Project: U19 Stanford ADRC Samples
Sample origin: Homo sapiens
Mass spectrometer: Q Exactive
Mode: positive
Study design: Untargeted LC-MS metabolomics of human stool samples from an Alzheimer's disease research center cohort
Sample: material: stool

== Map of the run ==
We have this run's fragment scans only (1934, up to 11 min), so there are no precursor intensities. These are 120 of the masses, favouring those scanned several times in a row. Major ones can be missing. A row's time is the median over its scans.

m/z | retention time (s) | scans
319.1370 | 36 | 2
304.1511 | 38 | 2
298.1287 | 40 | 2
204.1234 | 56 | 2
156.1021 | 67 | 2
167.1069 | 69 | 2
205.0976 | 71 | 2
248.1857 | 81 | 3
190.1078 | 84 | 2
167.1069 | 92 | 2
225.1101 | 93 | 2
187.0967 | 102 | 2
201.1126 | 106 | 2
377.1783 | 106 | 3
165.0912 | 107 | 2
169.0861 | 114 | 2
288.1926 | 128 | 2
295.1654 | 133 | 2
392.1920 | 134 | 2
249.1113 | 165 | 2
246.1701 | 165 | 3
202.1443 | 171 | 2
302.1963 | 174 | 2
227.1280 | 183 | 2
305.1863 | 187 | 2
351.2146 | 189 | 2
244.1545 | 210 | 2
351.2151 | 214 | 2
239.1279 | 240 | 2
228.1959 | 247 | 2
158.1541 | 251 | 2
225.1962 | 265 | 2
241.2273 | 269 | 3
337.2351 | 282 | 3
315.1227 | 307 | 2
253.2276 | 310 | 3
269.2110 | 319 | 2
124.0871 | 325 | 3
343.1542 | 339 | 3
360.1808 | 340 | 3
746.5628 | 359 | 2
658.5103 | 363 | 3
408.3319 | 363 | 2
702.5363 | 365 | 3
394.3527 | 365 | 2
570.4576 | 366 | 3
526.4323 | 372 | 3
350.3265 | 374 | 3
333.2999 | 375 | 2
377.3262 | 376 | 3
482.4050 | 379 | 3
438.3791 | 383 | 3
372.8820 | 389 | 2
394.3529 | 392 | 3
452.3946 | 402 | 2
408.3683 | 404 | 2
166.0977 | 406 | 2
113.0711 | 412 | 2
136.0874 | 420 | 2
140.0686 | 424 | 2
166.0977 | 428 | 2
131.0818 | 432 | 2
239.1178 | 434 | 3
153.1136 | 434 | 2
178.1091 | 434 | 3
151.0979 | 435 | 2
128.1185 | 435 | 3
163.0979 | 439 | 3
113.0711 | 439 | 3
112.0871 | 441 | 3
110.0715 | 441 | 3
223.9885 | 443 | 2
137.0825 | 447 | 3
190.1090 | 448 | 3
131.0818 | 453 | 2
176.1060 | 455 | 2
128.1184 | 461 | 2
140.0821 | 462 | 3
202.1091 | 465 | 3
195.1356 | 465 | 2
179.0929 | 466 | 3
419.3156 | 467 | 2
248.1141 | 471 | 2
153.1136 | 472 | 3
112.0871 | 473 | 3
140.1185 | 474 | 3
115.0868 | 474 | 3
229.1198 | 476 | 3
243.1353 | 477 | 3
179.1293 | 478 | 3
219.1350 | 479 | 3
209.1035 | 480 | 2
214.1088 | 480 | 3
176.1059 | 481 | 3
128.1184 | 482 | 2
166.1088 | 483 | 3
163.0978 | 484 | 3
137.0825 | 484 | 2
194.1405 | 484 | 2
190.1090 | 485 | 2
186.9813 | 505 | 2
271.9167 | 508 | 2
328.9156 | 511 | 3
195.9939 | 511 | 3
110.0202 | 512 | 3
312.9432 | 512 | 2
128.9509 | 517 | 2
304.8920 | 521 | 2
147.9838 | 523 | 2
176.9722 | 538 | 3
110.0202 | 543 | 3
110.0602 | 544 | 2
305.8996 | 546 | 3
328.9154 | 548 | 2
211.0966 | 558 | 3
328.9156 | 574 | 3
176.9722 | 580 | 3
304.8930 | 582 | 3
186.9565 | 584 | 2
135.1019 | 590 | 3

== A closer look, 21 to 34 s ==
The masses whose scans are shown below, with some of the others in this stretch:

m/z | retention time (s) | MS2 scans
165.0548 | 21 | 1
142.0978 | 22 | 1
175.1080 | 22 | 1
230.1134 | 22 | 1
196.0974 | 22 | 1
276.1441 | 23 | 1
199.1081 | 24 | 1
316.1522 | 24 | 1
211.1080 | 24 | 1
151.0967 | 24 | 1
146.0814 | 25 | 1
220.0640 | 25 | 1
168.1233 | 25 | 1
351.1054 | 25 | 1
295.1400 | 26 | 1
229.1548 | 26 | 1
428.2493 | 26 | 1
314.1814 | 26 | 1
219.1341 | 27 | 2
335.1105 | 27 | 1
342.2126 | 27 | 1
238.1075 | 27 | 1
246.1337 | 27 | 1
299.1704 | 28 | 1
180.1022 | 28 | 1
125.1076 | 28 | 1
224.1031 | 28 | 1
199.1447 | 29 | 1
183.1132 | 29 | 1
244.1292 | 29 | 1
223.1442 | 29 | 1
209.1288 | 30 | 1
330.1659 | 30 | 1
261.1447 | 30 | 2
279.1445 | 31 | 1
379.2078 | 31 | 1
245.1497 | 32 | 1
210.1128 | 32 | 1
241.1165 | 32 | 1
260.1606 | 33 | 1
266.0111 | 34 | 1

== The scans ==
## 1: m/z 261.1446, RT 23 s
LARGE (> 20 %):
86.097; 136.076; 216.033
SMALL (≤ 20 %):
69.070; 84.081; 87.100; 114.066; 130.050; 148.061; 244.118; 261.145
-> C11H20N2O5, [M+H]+: Leu-Glu or an isomer (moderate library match). C(CC(NC(=O)C(N)CC(C)C)C(=O)O)C(=O)O. Compound class: Organic acids and derivatives / Carboxylic acids and derivatives.
Peak formulas, by exact mass:
261.145: precursor
148.061: C5H10NO4+ loss of C6H11NO
136.076: C8H10NO+
130.050: C5H8NO3+ loss of C6H13NO2
86.097: C5H12N+ loss of C6H9NO5
84.081: C5H10N+ loss of C6H11NO5
69.070: C5H9+ loss of C6H12N2O5

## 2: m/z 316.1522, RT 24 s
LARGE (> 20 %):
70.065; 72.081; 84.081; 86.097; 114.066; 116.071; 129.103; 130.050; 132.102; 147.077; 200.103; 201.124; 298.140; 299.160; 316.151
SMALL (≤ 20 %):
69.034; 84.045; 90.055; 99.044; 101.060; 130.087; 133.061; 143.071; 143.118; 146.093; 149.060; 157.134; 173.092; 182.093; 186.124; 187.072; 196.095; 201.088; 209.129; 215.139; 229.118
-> By mass alone: 173.092 C7H13N2O3+, 157.134 C8H17N2O+, 147.077 C5H11N2O3+, 146.093 C5H12N3O2+, 143.118 C7H15N2O+, 143.071 C7H11O3+, 132.102 C6H14NO2+, 130.087 C6H12NO2+, 130.050 C5H8NO3+, 129.103 C6H13N2O+, 116.071 C5H10NO2+, 114.066 C4H8N3O+, 101.060 C5H9O2+, 99.044 C5H7O2+, 90.055 C3H8NO2+, 86.097 C5H12N+, 84.081 C5H10N+, 84.045 C4H6NO+, 72.081 C4H10N+, 70.065 C4H8N+, 69.034 C4H5O+.

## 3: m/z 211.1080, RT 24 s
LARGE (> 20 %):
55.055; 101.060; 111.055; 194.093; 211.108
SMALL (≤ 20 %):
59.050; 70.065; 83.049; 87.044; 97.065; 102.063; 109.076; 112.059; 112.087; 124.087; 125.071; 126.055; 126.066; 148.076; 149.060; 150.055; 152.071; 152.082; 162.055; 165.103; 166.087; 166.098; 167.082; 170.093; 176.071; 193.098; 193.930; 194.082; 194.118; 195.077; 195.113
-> The ion is C10H15N2O3+.
Peak formulas, by exact mass:
211.108: precursor
195.077: C9H11N2O3+ loss of CH4
194.082: C10H12NO3+ loss of NH3
193.098: C10H13N2O2+ loss of H2O
176.071: C10H10NO2+ loss of H2O + NH3
167.082: C8H11N2O2+ loss of C2H4O
166.087: C9H12NO2+ loss of CH3NO
165.103: C9H13N2O+ loss of CH2O2
150.055: C8H8NO2+ loss of C2H7NO
149.060: C9H9O2+ loss of CH6N2O
126.055: C6H8NO2+ loss of C4H7NO
125.071: C6H9N2O+ loss of C4H6O2
111.055: C5H7N2O+ loss of C5H8O2
109.076: C6H9N2+ loss of C4H6O3
101.060: C5H9O2+ loss of C5H6N2O
97.065: C6H9O+ loss of C4H6N2O2
87.044: C4H7O2+ loss of C6H8N2O
83.049: C5H7O+ loss of C5H8N2O2
70.065: C4H8N+ loss of C6H7NO3
59.050: C3H7O+ loss of C7H8N2O2
55.055: C4H7+ loss of C6H8N2O3

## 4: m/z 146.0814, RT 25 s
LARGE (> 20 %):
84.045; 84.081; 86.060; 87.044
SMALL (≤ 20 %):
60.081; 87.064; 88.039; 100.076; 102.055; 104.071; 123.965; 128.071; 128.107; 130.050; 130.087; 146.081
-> Formula C6H11NO3, ion [M+H]+. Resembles 4-acetamidobutanoate (CC(=O)NCCCC(=O)O) but not peak for peak; possibly an isomer. (Organic acids and derivatives / Carboxylic acids and derivatives).
Peak formulas, by exact mass:
146.081: precursor
104.071: C4H10NO2+ loss of C2H2O
87.044: C4H7O2+ loss of C2H5NO
86.060: C4H8NO+ loss of C2H4O2
84.081: C5H10N+ loss of CH2O3

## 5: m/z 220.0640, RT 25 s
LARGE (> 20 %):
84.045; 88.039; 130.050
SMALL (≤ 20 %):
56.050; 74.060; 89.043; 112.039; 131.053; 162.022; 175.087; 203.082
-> Ion C8H14NO4S+, likely [M+H]+ of C8H13NO4S; structure open. Class: Carboxylic acids and derivatives.
Peak formulas, by exact mass:
130.050: C5H8NO3+ loss of C3H6OS
112.039: C5H6NO2+ loss of C3H8O2S
88.039: C3H6NO2+ loss of C5H8O2S
84.045: C4H6NO+ loss of C4H8O3S
74.060: C3H8NO+ loss of C5H6O3S
Chance of each structure for C8H13NO4S [M+H]+:
N-acetylalliin, C=CCS(=O)CC(NC(C)=O)C(=O)O 13%
other 87%

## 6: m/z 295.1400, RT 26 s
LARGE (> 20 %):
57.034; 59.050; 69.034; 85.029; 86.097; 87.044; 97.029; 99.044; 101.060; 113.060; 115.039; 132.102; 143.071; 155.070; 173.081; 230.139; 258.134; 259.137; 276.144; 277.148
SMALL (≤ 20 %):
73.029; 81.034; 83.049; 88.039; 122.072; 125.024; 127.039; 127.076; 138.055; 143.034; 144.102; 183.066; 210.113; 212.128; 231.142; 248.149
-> By mass alone: 173.081 C8H13O4+, 144.102 C7H14NO2+, 143.071 C7H11O3+, 138.055 C7H8NO2+, 132.102 C6H14NO2+, 127.076 C7H11O2+, 122.072 C6H8N3+, 115.039 C5H7O3+, 113.060 C6H9O2+, 101.060 C5H9O2+, 99.044 C5H7O2+, 97.029 C5H5O2+, 88.039 C3H6NO2+, 87.044 C4H7O2+, 86.097 C5H12N+, 85.029 C4H5O2+, 83.049 C5H7O+, 81.034 C5H5O+, 73.029 C3H5O2+, 69.034 C4H5O+, 59.050 C3H7O+, 57.034 C3H5O+.

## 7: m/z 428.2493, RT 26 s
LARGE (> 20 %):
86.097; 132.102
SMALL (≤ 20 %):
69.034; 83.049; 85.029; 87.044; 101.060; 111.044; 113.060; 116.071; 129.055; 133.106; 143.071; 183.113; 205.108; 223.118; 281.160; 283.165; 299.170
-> Formula candidates: C18H38NO10+ 0.62. Assuming C18H38NO10+: peaks explained: 299.170 C12H27O8+, 205.108 C9H17O5+, 143.071 C7H11O3+, 129.055 C6H9O3+, 113.060 C6H9O2+, 111.044 C6H7O2+, 101.060 C5H9O2+, 87.044 C4H7O2+, 69.034 C4H5O+.

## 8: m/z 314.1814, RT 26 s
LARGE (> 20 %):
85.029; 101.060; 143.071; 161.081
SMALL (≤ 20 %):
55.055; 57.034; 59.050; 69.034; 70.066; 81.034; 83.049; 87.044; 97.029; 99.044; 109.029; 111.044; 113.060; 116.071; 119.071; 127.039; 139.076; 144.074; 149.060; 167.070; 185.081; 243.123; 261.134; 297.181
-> Ion C12H28NO8+, likely [M+NH4]+ of C12H24O8; structure open.
Peak formulas, by exact mass:
261.134: C12H21O6+ loss of 2 H2O + NH3
185.081: C9H13O4+
167.070: C9H11O3+
161.081: C7H13O4+
149.060: C9H9O2+
143.071: C7H11O3+
139.076: C8H11O2+
119.071: C5H11O3+ loss of C7H17NO5
113.060: C6H9O2+
111.044: C6H7O2+
109.029: C6H5O2+
101.060: C5H9O2+
97.029: C5H5O2+
87.044: C4H7O2+
85.029: C4H5O2+
83.049: C5H7O+
81.034: C5H5O+
69.034: C4H5O+
59.050: C3H7O+
57.034: C3H5O+

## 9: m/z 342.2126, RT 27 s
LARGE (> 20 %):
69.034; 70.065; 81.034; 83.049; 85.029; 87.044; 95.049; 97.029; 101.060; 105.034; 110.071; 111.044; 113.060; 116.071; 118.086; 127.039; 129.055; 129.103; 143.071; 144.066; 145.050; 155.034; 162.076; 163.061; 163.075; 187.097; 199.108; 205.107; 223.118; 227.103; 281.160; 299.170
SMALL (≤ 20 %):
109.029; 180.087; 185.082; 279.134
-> Ion formula probably C14H32NO8+.
Peak formulas, by exact mass:
299.170: C12H27O8+ loss of C2H5N
281.160: C12H25O7+ loss of C2H7NO
223.118: C9H19O6+ loss of C5H13NO2
187.097: C9H15O4+
185.082: C9H13O4+
180.087: C6H14NO5+ loss of C8H18O3
163.075: C10H11O2+
163.061: C6H11O5+
162.076: C6H12NO4+
155.034: C7H7O4+
145.050: C6H9O4+
143.071: C7H11O3+
129.055: C6H9O3+
127.039: C6H7O3+
113.060: C6H9O2+
111.044: C6H7O2+
109.029: C6H5O2+
105.034: C7H5O+
101.060: C5H9O2+
97.029: C5H5O2+
95.049: C6H7O+
87.044: C4H7O2+
85.029: C4H5O2+
83.049: C5H7O+
81.034: C5H5O+
69.034: C4H5O+

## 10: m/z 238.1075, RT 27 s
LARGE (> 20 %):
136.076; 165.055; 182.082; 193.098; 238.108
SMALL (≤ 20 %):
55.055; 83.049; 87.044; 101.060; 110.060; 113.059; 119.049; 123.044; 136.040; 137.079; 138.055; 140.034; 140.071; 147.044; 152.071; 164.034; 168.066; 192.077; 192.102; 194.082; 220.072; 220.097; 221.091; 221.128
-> C12H15NO4, [M+H]+: CCC(=O)NC(Cc1ccc(O)cc1)C(=O)O or an isomer (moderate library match).
Peak formulas, by exact mass:
238.108: precursor
220.097: C12H14NO3+ loss of H2O
192.102: C11H14NO2+ loss of CH2O2
182.082: C9H12NO3+ loss of C3H4O
165.055: C9H9O3+ loss of C3H7NO
147.044: C9H7O2+ loss of C3H9NO2
136.076: C8H10NO+ loss of C4H6O3
123.044: C7H7O2+ loss of C5H9NO2
119.049: C8H7O+ loss of C4H9NO3
87.044: C4H7O2+ loss of C8H9NO2

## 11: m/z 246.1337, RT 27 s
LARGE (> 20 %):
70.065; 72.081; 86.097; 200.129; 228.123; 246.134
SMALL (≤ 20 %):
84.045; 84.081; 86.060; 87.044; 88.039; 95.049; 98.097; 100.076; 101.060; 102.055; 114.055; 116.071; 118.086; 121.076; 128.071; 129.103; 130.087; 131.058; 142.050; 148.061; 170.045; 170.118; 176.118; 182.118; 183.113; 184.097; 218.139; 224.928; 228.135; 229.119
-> Ion C11H20NO5+, likely [M+H]+ of C11H19NO5; structure open. Class: Carboxylic acids and derivatives.
Peak formulas, by exact mass:
246.134: precursor
228.123: C11H18NO4+ loss of H2O
218.139: C10H20NO4+ loss of CO
200.129: C10H18NO3+ loss of CH2O2
184.097: C9H14NO3+ loss of C2H6O2
182.118: C10H16NO2+ loss of CH2O2 + H2O
170.118: C9H16NO2+ loss of C2H4O3
148.061: C5H10NO4+ loss of C6H10O
142.050: C6H8NO3+ loss of C5H12O2
130.087: C6H12NO2+ loss of C5H8O3
128.071: C6H10NO2+ loss of C5H10O3
118.086: C5H12NO2+ loss of C6H8O3
116.071: C5H10NO2+ loss of C6H10O3
114.055: C5H8NO2+ loss of C6H12O3
102.055: C4H8NO2+ loss of C7H12O3
101.060: C5H9O2+ loss of C6H11NO3
100.076: C5H10NO+ loss of C6H10O4
98.097: C6H12N+ loss of C5H8O5
95.049: C6H7O+ loss of C5H13NO4
88.039: C3H6NO2+ loss of C8H14O3
87.044: C4H7O2+ loss of C7H13NO3
86.097: C5H12N+ loss of C6H8O5
86.060: C4H8NO+ loss of C7H12O4
84.081: C5H10N+ loss of C6H10O5
84.045: C4H6NO+ loss of C7H14O4
72.081: C4H10N+ loss of C7H10O5
70.065: C4H8N+ loss of C7H12O5

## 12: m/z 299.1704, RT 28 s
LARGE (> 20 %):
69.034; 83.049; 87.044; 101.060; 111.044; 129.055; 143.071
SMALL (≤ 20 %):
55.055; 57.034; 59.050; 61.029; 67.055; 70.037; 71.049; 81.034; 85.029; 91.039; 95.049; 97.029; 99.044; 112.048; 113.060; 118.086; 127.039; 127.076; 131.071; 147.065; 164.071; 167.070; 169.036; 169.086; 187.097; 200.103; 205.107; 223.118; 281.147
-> Ion formula probably C12H27O8+.
Peak formulas, by exact mass:
223.118: C9H19O6+ loss of C3H8O2
205.107: C9H17O5+
187.097: C9H15O4+
169.086: C9H13O3+
167.070: C9H11O3+
147.065: C6H11O4+
143.071: C7H11O3+
131.071: C6H11O3+
129.055: C6H9O3+
127.076: C7H11O2+
113.060: C6H9O2+
111.044: C6H7O2+
101.060: C5H9O2+
99.044: C5H7O2+
97.029: C5H5O2+
95.049: C6H7O+
91.039: C3H7O3+
87.044: C4H7O2+
85.029: C4H5O2+
83.049: C5H7O+
81.034: C5H5O+
71.049: C4H7O+
69.034: C4H5O+
61.029: C2H5O2+
59.050: C3H7O+
57.034: C3H5O+
55.055: C4H7+

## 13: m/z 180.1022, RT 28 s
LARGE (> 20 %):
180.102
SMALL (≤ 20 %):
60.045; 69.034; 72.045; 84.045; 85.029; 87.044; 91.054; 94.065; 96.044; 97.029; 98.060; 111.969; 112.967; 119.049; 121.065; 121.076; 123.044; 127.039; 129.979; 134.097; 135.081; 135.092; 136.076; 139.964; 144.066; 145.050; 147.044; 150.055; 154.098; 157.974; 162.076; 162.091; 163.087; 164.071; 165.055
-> The ion is C10H14NO2+. Possibly formed in the source.
Peak formulas, by exact mass:
180.102: precursor
164.071: C9H10NO2+ loss of CH4
162.091: C10H12NO+ loss of H2O
150.055: C8H8NO2+ loss of C2H6
136.076: C8H10NO+ loss of C2H4O
135.081: C9H11O+ loss of CH3NO
134.097: C9H12N+ loss of CH2O2
123.044: C7H7O2+ loss of C3H7N
121.065: C8H9O+ loss of C2H5NO
119.049: C8H7O+ loss of C2H7NO
98.060: C5H8NO+ loss of C5H6O
97.029: C5H5O2+ loss of C5H9N
96.044: C5H6NO+ loss of C5H8O
94.065: C6H8N+ loss of C4H6O2
91.054: C7H7+ loss of C3H7NO2
87.044: C4H7O2+ loss of C6H7N
85.029: C4H5O2+ loss of C6H9N
84.045: C4H6NO+ loss of C6H8O
72.045: C3H6NO+ loss of C7H8O
69.034: C4H5O+ loss of C6H9NO
60.045: C2H6NO+ loss of C8H8O

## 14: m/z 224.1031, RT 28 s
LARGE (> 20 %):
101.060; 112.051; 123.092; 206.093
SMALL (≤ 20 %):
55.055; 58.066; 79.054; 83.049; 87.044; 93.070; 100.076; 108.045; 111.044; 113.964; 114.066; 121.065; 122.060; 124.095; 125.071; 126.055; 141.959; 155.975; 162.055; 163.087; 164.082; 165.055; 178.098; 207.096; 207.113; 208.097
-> Ion C10H14N3O3+, likely [M+H]+ of C10H13N3O3; structure open.
Peak formulas, by exact mass:
206.093: C10H12N3O2+ loss of H2O
165.055: C9H9O3+ loss of CH5N3
164.082: C8H10N3O+ loss of C2H4O2
162.055: C9H8NO2+ loss of CH6N2O
126.055: C6H8NO2+ loss of C4H6N2O
125.071: C6H9N2O+ loss of C4H5NO2
123.092: C7H11N2+ loss of C3H3NO3
122.060: C7H8NO+ loss of C3H6N2O2
121.065: C8H9O+ loss of C2H5N3O2
114.066: C4H8N3O+ loss of C6H6O2
112.051: C4H6N3O+ loss of C6H8O2
111.044: C6H7O2+ loss of C4H7N3O
108.045: C6H6NO+ loss of C4H8N2O2
101.060: C5H9O2+ loss of C5H5N3O
100.076: C5H10NO+ loss of C5H4N2O2
93.070: C7H9+ loss of C3H5N3O3
83.049: C5H7O+ loss of C5H7N3O2
55.055: C4H7+ loss of C6H7N3O3

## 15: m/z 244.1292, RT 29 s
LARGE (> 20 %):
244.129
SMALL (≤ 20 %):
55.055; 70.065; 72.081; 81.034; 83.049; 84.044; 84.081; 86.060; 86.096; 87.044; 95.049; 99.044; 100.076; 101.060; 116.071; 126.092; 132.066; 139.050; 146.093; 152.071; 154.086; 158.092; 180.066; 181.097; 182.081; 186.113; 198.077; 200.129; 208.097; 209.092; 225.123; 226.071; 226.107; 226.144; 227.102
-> The ion is C10H18N3O4+.
Peak formulas, by exact mass:
244.129: precursor
227.102: C10H15N2O4+ loss of NH3
209.092: C10H13N2O3+ loss of H2O + NH3
198.077: C9H12NO4+ loss of CH6N2
186.113: C9H16NO3+ loss of CH2N2O
182.081: C9H12NO3+ loss of CH6N2O
181.097: C9H13N2O2+ loss of CH5NO2
180.066: C9H10NO3+
158.092: C6H12N3O2+ loss of C4H6O2
154.086: C8H12NO2+ loss of C2H6N2O2
152.071: C8H10NO2+ loss of C2H8N2O2
146.093: C5H12N3O2+ loss of C5H6O2
139.050: C6H7N2O2+ loss of C4H11NO2
132.066: C5H10NO3+ loss of C5H8N2O
126.092: C7H12NO+ loss of C3H6N2O3
116.071: C5H10NO2+ loss of C5H8N2O2
101.060: C5H9O2+ loss of C5H9N3O2
100.076: C5H10NO+ loss of C5H8N2O3
99.044: C5H7O2+ loss of C5H11N3O2
95.049: C6H7O+ loss of C4H11N3O3
87.044: C4H7O2+ loss of C6H11N3O2
86.096: C5H12N+ loss of C5H6N2O4
86.060: C4H8NO+ loss of C6H10N2O3
84.081: C5H10N+ loss of C5H8N2O4
84.044: C4H6NO+ loss of C6H12N2O3
83.049: C5H7O+ loss of C5H11N3O3
81.034: C5H5O+ loss of C5H13N3O3
72.081: C4H10N+ loss of C6H8N2O4
70.065: C4H8N+ loss of C6H10N2O4
55.055: C4H7+ loss of C6H11N3O4

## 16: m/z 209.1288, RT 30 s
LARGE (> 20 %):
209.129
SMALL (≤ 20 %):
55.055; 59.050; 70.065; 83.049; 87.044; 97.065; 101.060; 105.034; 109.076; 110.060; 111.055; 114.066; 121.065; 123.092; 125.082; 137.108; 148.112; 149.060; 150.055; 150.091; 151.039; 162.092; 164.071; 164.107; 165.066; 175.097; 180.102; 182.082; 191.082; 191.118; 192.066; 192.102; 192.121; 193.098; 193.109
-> Ion formula probably C11H17N2O2+.
Peak formulas, by exact mass:
209.129: precursor
193.098: C10H13N2O2+ loss of CH4
192.102: C11H14NO2+ loss of NH3
191.118: C11H15N2O+ loss of H2O
180.102: C10H14NO2+ loss of CH3N
165.066: C8H9N2O2+ loss of C3H8
164.107: C10H14NO+ loss of CH3NO
164.071: C9H10NO2+ loss of C2H7N
162.092: C10H12NO+ loss of CH5NO
150.091: C9H12NO+ loss of C2H5NO
150.055: C8H8NO2+ loss of C3H9N
149.060: C9H9O2+ loss of C2H8N2
148.112: C10H14N+ loss of CH3NO2
137.108: C8H13N2+ loss of C3H4O2
123.092: C7H11N2+ loss of C4H6O2
121.065: C8H9O+ loss of C3H8N2O
111.055: C5H7N2O+ loss of C6H10O
110.060: C6H8NO+ loss of C5H9NO
109.076: C6H9N2+ loss of C5H8O2
105.034: C7H5O+ loss of C4H12N2O
101.060: C5H9O2+ loss of C6H8N2
97.065: C6H9O+ loss of C5H8N2O
87.044: C4H7O2+ loss of C7H10N2
83.049: C5H7O+ loss of C6H10N2O
70.065: C4H8N+ loss of C7H9NO2
59.050: C3H7O+ loss of C8H10N2O
55.055: C4H7+ loss of C7H10N2O2

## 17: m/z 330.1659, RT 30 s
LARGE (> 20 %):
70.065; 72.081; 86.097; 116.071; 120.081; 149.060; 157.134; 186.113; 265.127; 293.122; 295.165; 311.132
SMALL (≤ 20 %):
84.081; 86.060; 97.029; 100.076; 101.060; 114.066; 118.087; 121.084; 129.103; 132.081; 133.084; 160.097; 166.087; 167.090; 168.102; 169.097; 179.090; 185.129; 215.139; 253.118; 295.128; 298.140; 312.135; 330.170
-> [M+H]+ of C14H23N3O6; a weak lead is Val-Asp-Pro, CC(C)C(N)C(=O)NC(CC(=O)O)C(=O)N1CCCC1C(=O)O or something close to it. Class: Carboxylic acids and derivatives. A better scan would help confirm this.
Peak formulas, by exact mass:
330.170: precursor
298.140: C13H20N3O5+ loss of CH4O
253.118: C12H17N2O4+ loss of C2H7NO2
215.139: C10H19N2O3+ loss of C4H5NO3
186.113: C9H16NO3+ loss of C5H8N2O3
185.129: C9H17N2O2+ loss of C5H7NO4
169.097: C8H13N2O2+ loss of C6H11NO4
168.102: C9H14NO2+ loss of C5H10N2O4
166.087: C9H12NO2+ loss of C5H12N2O4
160.097: C7H14NO3+ loss of C7H10N2O3
157.134: C8H17N2O+ loss of C6H7NO5
149.060: C9H9O2+ loss of C5H15N3O4
132.081: C9H10N+ loss of C5H14N2O6
129.103: C6H13N2O+
120.081: C8H10N+
118.087: C5H12NO2+
116.071: C5H10NO2+
114.066: C4H8N3O+
101.060: C5H9O2+
100.076: C5H10NO+
97.029: C5H5O2+
86.097: C5H12N+
86.060: C4H8NO+
84.081: C5H10N+
72.081: C4H10N+
70.065: C4H8N+

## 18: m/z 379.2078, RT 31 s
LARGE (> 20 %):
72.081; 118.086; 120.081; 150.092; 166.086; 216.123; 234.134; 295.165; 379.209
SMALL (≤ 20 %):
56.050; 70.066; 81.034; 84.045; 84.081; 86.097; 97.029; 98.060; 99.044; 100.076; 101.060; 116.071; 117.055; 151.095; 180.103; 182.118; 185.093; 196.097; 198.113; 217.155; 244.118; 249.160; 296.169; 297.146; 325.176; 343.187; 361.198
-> Ion C16H31N2O8+, likely [M+H]+ of C16H30N2O8; structure open. Class: Carboxylic acids and derivatives.
Peak formulas, by exact mass:
379.209: precursor
361.198: C16H29N2O7+ loss of H2O
343.187: C16H27N2O6+ loss of 2 H2O
325.176: C16H25N2O5+ loss of 3 H2O
297.146: C14H21N2O5+
295.165: C15H23N2O4+
249.160: C14H21N2O2+
244.118: C11H18NO5+ loss of C5H13NO3
234.134: C10H20NO5+ loss of C6H11NO3
217.155: C10H21N2O3+ loss of C6H10O5
216.123: C10H18NO4+ loss of C6H13NO4
198.113: C10H16NO3+ loss of C6H15NO5
196.097: C10H14NO3+
185.093: C8H13N2O3+ loss of C8H18O5
182.118: C10H16NO2+ loss of C6H15NO6
180.103: C10H14NO2+
166.086: C9H12NO2+
150.092: C9H12NO+
120.081: C8H10N+
118.086: C5H12NO2+
117.055: C5H9O3+
116.071: C5H10NO2+
101.060: C5H9O2+
100.076: C5H10NO+
99.044: C5H7O2+
98.060: C5H8NO+
97.029: C5H5O2+
86.097: C5H12N+
84.081: C5H10N+
84.045: C4H6NO+
81.034: C5H5O+
72.081: C4H10N+
70.066: C4H8N+
56.050: C3H6N+
Chance of each structure for C16H30N2O8 [M+H]+:
CC(C)C(NC(=O)C(NCC(=O)C(O)C(O)C(O)CO)C(C)C)C(=O)O (in silico) 11%
other 89%

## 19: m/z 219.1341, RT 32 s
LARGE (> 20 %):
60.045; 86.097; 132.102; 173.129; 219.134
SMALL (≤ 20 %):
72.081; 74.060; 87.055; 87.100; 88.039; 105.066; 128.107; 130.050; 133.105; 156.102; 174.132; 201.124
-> C9H18N2O4, seen as [M+H]+. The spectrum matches Serylleucine, CC(C)CC(NC(=O)C(N)CO)C(=O)O (MSI level 2). The isomer Ser-Ile (CCC(C)C(NC(=O)C(N)CO)C(=O)O) fits about as well. Belongs to Organic acids and derivatives > Carboxylic acids and derivatives.
Peak formulas, by exact mass:
219.134: precursor
201.124: C9H17N2O3+ loss of H2O
173.129: C8H17N2O2+ loss of CH2O2
132.102: C6H14NO2+ loss of C3H5NO2
128.107: C7H14NO+ loss of C2H5NO3
105.066: C3H9N2O2+ loss of C6H10O2
87.055: C3H7N2O+ loss of C6H12O3
86.097: C5H12N+ loss of C4H7NO4
74.060: C3H8NO+ loss of C6H11NO3
72.081: C4H10N+ loss of C5H9NO4
60.045: C2H6NO+ loss of C7H13NO3

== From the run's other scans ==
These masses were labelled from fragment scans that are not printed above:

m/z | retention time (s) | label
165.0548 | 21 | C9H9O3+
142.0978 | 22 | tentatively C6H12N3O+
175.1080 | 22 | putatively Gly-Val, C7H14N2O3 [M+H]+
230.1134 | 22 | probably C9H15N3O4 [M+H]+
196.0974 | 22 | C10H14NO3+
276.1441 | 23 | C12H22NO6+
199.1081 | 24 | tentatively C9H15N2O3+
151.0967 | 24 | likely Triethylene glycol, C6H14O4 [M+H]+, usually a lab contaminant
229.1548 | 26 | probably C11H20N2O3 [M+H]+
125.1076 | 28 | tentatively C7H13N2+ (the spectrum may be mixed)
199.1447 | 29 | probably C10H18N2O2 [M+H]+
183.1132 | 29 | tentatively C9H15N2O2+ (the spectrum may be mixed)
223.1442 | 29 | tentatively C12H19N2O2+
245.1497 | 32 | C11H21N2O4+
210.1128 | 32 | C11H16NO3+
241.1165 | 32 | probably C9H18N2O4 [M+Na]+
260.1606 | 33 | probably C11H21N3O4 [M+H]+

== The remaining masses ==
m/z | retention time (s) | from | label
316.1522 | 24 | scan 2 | unknown
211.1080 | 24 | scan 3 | C10H15N2O3+
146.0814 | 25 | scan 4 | tentatively 4-acetamidobutanoate or an isomer, C6H11NO3 [M+H]+
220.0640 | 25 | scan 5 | probably C8H13NO4S [M+H]+
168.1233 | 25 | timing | probably [M+NH4]+ of the molecule that gives 151.0967 (likely Triethylene glycol), usually a lab contaminant
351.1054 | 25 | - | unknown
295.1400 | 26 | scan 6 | unknown
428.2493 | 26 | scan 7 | unknown
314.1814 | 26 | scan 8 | probably C12H24O8 [M+NH4]+
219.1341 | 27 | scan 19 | putatively Serylleucine or an isomer, C9H18N2O4 [M+H]+
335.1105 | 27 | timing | probably [M+K]+ of the molecule that gives 314.1814 (C12H24O8)
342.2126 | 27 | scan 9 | tentatively C14H32NO8+
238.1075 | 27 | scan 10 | tentatively CCC(=O)NC(Cc1ccc(O)cc1)C(=O)O or an isomer, C12H15NO4 [M+H]+
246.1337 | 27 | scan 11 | probably C11H19NO5 [M+H]+
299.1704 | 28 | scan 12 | tentatively C12H27O8+
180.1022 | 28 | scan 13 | C10H14NO2+
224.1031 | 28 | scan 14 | probably C10H13N3O3 [M+H]+
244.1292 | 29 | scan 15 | C10H18N3O4+
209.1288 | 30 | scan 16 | tentatively C11H17N2O2+
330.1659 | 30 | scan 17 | tentatively Val-Asp-Pro or an isomer, C14H23N3O6 [M+H]+
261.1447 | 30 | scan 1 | tentatively Leu-Glu or an isomer, C11H20N2O5 [M+H]+
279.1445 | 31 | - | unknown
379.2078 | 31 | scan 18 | probably C16H30N2O8 [M+H]+
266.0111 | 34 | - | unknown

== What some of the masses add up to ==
- At 24 s, 2 masses probably come from one molecule, likely Triethylene glycol (C6H14O4), usually a lab contaminant: 151.0967 [M+H]+ and 168.1233 [M+NH4]+.
- At 26 s, 2 masses probably come from one molecule, C12H24O8: 314.1814 [M+NH4]+ and 335.1105 [M+K]+.